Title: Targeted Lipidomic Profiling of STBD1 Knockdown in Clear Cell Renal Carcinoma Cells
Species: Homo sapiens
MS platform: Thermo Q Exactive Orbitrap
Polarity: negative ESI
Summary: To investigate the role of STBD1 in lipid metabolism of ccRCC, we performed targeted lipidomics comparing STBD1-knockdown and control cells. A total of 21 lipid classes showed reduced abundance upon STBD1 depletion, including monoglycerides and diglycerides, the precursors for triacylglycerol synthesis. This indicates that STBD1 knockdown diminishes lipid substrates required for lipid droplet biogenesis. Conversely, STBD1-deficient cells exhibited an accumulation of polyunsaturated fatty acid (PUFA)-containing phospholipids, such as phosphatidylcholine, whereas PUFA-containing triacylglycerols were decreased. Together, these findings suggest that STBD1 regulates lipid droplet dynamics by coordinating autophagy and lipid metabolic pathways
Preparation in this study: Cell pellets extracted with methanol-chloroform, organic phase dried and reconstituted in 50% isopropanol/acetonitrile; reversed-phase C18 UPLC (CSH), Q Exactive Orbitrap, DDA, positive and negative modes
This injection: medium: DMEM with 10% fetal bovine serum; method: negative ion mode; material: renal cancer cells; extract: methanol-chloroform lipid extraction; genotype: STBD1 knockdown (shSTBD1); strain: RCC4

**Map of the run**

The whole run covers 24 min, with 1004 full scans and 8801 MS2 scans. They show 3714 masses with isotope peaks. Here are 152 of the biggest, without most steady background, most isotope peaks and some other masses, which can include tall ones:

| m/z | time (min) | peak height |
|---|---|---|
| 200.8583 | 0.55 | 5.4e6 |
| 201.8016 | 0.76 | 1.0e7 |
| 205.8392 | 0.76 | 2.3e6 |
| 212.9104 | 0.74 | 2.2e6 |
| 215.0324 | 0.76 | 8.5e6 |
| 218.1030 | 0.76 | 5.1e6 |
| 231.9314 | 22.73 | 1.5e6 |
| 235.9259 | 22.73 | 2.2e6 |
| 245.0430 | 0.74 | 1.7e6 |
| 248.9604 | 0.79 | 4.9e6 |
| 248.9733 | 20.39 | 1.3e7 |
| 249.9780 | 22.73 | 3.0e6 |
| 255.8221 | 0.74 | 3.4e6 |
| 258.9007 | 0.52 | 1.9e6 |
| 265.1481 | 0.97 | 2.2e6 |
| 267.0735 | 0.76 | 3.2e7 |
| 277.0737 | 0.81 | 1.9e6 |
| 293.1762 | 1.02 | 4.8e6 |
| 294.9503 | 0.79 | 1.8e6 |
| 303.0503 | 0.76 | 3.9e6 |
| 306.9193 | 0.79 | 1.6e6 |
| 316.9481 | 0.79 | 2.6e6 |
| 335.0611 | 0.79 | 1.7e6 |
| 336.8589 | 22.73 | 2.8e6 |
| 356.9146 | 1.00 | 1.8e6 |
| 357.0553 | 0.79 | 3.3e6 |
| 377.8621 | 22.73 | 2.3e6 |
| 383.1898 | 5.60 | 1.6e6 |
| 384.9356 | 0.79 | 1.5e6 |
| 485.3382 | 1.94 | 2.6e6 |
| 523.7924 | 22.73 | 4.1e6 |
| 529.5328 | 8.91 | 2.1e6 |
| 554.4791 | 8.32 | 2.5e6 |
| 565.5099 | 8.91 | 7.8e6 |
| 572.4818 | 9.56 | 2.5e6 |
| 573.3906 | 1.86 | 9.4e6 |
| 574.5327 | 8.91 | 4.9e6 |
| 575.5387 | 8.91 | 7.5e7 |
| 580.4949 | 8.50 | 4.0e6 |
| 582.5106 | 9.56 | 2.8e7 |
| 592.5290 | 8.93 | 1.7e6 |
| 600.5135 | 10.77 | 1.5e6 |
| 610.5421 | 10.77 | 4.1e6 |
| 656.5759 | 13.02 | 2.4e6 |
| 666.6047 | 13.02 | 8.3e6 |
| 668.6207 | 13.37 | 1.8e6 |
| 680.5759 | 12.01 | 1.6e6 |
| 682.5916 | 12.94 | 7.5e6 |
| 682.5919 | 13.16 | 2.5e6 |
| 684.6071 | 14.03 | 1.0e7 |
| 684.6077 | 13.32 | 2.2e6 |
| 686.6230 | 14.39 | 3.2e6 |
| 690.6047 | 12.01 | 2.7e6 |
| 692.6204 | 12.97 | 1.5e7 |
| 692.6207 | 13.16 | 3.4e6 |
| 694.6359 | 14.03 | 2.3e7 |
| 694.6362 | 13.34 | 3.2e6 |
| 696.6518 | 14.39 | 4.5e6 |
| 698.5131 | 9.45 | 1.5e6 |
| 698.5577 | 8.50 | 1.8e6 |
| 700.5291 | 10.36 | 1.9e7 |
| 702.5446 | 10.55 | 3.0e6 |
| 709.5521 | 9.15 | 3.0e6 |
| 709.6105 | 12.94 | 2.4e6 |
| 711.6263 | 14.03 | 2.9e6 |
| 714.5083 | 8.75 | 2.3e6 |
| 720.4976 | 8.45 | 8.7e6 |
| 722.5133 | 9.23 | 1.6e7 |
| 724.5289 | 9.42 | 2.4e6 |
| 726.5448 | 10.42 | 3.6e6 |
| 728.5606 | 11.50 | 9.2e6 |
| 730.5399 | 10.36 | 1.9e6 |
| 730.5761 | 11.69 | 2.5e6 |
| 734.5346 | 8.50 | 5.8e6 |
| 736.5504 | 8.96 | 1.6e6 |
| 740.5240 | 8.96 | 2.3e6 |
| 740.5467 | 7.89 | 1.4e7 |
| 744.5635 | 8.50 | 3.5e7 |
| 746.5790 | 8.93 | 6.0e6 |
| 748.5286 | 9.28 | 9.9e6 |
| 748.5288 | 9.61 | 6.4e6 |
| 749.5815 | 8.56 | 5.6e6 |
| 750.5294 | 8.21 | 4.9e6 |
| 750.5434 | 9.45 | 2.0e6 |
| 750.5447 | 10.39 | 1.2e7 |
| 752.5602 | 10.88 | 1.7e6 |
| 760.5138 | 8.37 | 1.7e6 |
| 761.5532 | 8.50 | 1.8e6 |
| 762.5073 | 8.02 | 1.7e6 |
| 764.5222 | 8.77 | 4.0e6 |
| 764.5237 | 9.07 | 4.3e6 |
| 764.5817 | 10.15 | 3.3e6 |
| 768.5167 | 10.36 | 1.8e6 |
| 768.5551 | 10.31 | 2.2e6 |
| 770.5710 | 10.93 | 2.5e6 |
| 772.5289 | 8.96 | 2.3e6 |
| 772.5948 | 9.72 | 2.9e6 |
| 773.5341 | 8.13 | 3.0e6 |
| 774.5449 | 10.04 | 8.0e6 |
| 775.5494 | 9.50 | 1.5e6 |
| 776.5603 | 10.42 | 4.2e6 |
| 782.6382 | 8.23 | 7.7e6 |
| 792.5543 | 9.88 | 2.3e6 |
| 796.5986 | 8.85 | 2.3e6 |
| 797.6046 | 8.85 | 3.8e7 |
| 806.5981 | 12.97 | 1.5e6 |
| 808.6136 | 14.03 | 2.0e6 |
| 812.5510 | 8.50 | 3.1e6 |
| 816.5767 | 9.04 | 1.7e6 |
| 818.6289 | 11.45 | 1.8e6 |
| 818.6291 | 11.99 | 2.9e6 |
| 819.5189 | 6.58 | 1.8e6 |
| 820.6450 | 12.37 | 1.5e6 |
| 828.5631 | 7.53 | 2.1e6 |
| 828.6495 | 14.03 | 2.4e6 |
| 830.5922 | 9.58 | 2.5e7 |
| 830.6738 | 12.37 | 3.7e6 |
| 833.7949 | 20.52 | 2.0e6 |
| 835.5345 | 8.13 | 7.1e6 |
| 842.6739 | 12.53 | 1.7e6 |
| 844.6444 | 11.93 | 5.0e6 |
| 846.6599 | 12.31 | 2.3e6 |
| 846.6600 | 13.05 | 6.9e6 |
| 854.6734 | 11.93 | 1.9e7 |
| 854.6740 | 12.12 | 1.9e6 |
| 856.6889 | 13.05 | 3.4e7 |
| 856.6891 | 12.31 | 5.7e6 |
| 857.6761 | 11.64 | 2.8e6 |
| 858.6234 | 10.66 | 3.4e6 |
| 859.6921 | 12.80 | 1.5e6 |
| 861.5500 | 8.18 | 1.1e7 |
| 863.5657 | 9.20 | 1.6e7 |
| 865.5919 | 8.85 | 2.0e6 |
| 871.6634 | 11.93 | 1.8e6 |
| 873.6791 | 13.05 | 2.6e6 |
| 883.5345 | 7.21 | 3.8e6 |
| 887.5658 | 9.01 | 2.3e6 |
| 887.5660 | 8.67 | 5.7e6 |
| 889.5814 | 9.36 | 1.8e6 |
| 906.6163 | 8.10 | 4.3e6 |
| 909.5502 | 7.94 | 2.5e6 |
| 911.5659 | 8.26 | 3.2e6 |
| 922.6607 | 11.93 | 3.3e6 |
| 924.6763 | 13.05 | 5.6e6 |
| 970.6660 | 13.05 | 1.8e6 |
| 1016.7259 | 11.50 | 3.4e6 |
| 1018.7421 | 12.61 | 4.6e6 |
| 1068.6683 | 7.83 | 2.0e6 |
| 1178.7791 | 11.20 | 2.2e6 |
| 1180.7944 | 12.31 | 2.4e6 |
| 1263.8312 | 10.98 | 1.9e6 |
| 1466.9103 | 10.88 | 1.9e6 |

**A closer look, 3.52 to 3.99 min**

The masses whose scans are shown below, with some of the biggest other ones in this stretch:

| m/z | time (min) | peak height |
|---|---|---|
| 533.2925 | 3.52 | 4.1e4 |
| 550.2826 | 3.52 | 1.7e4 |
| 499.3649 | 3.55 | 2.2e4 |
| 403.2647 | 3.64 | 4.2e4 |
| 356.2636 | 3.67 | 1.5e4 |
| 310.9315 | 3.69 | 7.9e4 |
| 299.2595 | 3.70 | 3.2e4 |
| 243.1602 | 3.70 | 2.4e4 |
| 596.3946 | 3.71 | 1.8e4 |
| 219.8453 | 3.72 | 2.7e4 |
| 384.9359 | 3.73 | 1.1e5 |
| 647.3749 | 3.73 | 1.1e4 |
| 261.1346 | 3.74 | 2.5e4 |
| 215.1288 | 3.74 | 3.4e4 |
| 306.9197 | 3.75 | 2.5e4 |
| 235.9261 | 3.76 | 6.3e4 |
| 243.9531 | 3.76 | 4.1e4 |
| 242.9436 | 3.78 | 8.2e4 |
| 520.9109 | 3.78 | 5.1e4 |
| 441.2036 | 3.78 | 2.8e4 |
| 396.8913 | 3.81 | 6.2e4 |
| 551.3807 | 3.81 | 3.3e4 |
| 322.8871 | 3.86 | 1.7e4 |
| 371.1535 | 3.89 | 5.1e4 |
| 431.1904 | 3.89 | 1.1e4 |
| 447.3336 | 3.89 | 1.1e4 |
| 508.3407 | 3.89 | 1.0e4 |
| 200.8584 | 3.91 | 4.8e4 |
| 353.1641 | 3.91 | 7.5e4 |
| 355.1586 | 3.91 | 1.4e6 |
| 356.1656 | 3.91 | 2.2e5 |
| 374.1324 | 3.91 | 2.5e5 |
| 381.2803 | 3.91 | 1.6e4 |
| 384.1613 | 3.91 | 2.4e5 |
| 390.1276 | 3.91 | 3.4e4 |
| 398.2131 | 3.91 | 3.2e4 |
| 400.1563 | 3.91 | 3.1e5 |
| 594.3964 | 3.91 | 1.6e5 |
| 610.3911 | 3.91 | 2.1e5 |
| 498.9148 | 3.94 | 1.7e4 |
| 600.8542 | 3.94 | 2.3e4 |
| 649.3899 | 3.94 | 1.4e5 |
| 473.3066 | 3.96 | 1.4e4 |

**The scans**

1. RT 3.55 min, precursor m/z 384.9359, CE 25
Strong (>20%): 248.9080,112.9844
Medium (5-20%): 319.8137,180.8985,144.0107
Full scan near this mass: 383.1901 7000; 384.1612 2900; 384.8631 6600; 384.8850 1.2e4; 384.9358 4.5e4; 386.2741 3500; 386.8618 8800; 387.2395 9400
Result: Reads as inorganic or metal-containing ion.

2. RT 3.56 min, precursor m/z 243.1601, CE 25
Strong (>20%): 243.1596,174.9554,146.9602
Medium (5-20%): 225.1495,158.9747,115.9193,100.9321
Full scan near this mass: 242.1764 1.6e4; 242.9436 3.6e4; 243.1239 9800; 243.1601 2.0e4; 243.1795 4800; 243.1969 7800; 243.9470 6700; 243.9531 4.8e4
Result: Tentative composition C13H23O4-. Much of the strong signal is not assigned to this ion. The spectrum may be mixed.

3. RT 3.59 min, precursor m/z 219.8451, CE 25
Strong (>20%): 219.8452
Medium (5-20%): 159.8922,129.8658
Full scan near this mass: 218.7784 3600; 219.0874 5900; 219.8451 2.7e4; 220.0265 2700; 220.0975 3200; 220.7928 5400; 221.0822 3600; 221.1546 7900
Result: Reads as inorganic or metal-containing ion. This scan alone may not settle the call.

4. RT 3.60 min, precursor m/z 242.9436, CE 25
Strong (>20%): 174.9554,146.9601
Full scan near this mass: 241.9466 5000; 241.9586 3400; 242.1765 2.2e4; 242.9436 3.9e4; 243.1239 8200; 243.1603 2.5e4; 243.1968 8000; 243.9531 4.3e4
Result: Reads as inorganic or metal-containing ion. This scan alone may not settle the call. The spectrum may be mixed.

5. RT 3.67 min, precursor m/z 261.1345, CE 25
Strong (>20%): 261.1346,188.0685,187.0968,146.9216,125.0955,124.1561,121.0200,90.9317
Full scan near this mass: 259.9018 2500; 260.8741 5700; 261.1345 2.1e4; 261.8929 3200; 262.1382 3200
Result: Tentative composition C12H21O6-.

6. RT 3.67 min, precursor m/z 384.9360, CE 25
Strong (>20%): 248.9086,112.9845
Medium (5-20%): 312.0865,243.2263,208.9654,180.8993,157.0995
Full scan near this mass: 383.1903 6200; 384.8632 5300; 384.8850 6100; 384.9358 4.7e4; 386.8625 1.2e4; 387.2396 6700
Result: Reads as inorganic or metal-containing ion.

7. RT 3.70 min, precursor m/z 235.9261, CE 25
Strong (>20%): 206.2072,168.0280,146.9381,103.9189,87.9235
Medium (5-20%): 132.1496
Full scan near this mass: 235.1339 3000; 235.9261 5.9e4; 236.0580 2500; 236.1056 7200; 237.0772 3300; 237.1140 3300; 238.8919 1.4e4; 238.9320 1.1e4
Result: Reads as inorganic or metal-containing ion.

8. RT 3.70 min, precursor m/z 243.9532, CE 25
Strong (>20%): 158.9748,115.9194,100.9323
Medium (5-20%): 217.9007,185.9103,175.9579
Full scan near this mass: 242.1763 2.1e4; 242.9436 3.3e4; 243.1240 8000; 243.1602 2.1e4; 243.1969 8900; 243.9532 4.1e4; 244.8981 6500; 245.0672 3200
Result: Reads as inorganic or metal-containing ion.

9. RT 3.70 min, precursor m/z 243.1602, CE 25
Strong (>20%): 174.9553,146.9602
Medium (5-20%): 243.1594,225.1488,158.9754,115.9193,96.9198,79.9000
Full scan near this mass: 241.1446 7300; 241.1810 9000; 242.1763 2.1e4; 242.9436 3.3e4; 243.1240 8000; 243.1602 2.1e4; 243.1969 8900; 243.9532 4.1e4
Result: Tentative composition C13H23O4-. Much of the strong signal is not assigned to this ion. The spectrum may be mixed.

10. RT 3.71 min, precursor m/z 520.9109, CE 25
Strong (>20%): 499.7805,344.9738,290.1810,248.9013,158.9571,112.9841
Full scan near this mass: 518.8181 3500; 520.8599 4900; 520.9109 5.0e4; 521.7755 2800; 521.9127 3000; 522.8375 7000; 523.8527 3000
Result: Reads as inorganic or metal-containing ion.

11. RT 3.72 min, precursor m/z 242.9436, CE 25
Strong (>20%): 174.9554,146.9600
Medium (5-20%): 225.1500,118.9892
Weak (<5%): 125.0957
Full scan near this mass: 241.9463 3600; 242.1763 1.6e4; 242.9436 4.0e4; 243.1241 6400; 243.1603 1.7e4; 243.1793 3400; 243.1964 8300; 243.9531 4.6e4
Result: Reads as inorganic or metal-containing ion.

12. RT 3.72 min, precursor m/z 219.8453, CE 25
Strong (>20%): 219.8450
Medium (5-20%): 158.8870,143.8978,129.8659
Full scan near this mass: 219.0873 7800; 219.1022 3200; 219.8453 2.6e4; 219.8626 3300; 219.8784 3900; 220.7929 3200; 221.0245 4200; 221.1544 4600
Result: Reads as inorganic or metal-containing ion. This scan alone may not settle the call.

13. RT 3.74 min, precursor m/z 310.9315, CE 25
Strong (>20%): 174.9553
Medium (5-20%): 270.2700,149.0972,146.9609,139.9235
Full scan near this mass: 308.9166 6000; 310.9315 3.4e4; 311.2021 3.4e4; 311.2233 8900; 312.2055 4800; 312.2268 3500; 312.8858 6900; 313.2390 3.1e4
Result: Reads as inorganic or metal-containing ion. The spectrum may be mixed.

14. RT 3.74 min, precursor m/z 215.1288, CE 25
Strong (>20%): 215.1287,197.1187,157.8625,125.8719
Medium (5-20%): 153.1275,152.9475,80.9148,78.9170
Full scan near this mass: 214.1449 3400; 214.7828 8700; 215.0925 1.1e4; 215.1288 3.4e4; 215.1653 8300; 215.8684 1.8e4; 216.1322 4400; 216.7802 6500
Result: Tentative composition C11H19O4-. This ion alone may not settle the call.

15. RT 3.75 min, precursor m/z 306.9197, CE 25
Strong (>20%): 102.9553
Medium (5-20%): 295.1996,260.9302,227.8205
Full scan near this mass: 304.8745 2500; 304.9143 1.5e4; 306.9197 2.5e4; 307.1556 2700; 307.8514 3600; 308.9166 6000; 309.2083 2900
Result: Reads as inorganic or metal-containing ion.

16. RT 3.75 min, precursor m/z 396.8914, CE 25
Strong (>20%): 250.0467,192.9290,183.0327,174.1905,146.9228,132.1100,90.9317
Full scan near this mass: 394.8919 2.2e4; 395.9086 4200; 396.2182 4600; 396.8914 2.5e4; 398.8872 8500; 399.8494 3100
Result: Reads as inorganic or metal-containing ion. This scan alone may not settle the call.

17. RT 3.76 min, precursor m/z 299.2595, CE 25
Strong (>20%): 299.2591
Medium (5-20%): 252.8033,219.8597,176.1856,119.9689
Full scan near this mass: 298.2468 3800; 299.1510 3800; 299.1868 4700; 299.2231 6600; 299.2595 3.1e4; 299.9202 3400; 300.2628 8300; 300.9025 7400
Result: Tentative composition C18H35O3-.

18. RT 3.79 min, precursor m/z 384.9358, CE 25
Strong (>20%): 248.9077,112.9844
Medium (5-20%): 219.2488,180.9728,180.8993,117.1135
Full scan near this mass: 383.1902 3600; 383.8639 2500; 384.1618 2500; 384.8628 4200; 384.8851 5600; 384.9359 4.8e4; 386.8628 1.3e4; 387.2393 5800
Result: Probably not a sample metabolite as such: salt cluster ion, C6O6F9Na2-.

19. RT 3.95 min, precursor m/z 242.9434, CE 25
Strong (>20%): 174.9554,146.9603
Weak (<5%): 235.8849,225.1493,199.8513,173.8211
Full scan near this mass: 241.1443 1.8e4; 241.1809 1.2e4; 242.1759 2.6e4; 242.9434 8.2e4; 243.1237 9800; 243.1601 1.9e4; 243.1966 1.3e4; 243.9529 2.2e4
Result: Reads as inorganic or metal-containing ion. This scan alone may not settle the call.

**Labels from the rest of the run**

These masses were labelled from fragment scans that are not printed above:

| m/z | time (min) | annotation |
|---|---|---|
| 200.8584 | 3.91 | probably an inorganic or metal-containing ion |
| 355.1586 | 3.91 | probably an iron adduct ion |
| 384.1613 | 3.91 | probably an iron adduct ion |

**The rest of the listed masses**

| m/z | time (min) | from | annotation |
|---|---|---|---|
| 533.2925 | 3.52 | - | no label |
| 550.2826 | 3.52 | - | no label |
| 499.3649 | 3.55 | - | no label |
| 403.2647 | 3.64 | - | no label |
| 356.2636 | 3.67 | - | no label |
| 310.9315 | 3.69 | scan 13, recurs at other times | probably an inorganic or metal-containing ion (perhaps background, or a peak's tail) |
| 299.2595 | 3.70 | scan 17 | tentatively C18H35O3- |
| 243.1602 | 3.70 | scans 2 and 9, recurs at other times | tentatively C13H23O4- (the spectrum may be mixed) (perhaps background, or a peak's tail) |
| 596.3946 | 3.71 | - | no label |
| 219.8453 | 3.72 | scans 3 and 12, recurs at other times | probably an inorganic or metal-containing ion (perhaps background, or a peak's tail) |
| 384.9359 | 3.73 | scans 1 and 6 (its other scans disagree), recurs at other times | probably an inorganic or metal-containing ion (perhaps background, or a peak's tail) |
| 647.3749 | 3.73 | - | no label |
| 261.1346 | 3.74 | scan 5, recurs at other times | tentatively C12H21O6- (perhaps background, or a peak's tail) |
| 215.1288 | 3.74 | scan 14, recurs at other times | tentatively C11H19O4- (perhaps background, or a peak's tail) |
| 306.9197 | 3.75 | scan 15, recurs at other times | probably an inorganic or metal-containing ion (perhaps background, or a peak's tail) |
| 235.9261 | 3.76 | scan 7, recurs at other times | probably an inorganic or metal-containing ion (perhaps background, or a peak's tail) |
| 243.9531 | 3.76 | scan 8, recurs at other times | probably an inorganic or metal-containing ion (perhaps background, or a peak's tail) |
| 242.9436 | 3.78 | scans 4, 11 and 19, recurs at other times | probably an inorganic or metal-containing ion (perhaps background, or a peak's tail) |
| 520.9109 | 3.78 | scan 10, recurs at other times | probably an inorganic or metal-containing ion (perhaps background, or a peak's tail) |
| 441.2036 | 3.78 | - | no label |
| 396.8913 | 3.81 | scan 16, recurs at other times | probably an inorganic or metal-containing ion (perhaps background, or a peak's tail) |
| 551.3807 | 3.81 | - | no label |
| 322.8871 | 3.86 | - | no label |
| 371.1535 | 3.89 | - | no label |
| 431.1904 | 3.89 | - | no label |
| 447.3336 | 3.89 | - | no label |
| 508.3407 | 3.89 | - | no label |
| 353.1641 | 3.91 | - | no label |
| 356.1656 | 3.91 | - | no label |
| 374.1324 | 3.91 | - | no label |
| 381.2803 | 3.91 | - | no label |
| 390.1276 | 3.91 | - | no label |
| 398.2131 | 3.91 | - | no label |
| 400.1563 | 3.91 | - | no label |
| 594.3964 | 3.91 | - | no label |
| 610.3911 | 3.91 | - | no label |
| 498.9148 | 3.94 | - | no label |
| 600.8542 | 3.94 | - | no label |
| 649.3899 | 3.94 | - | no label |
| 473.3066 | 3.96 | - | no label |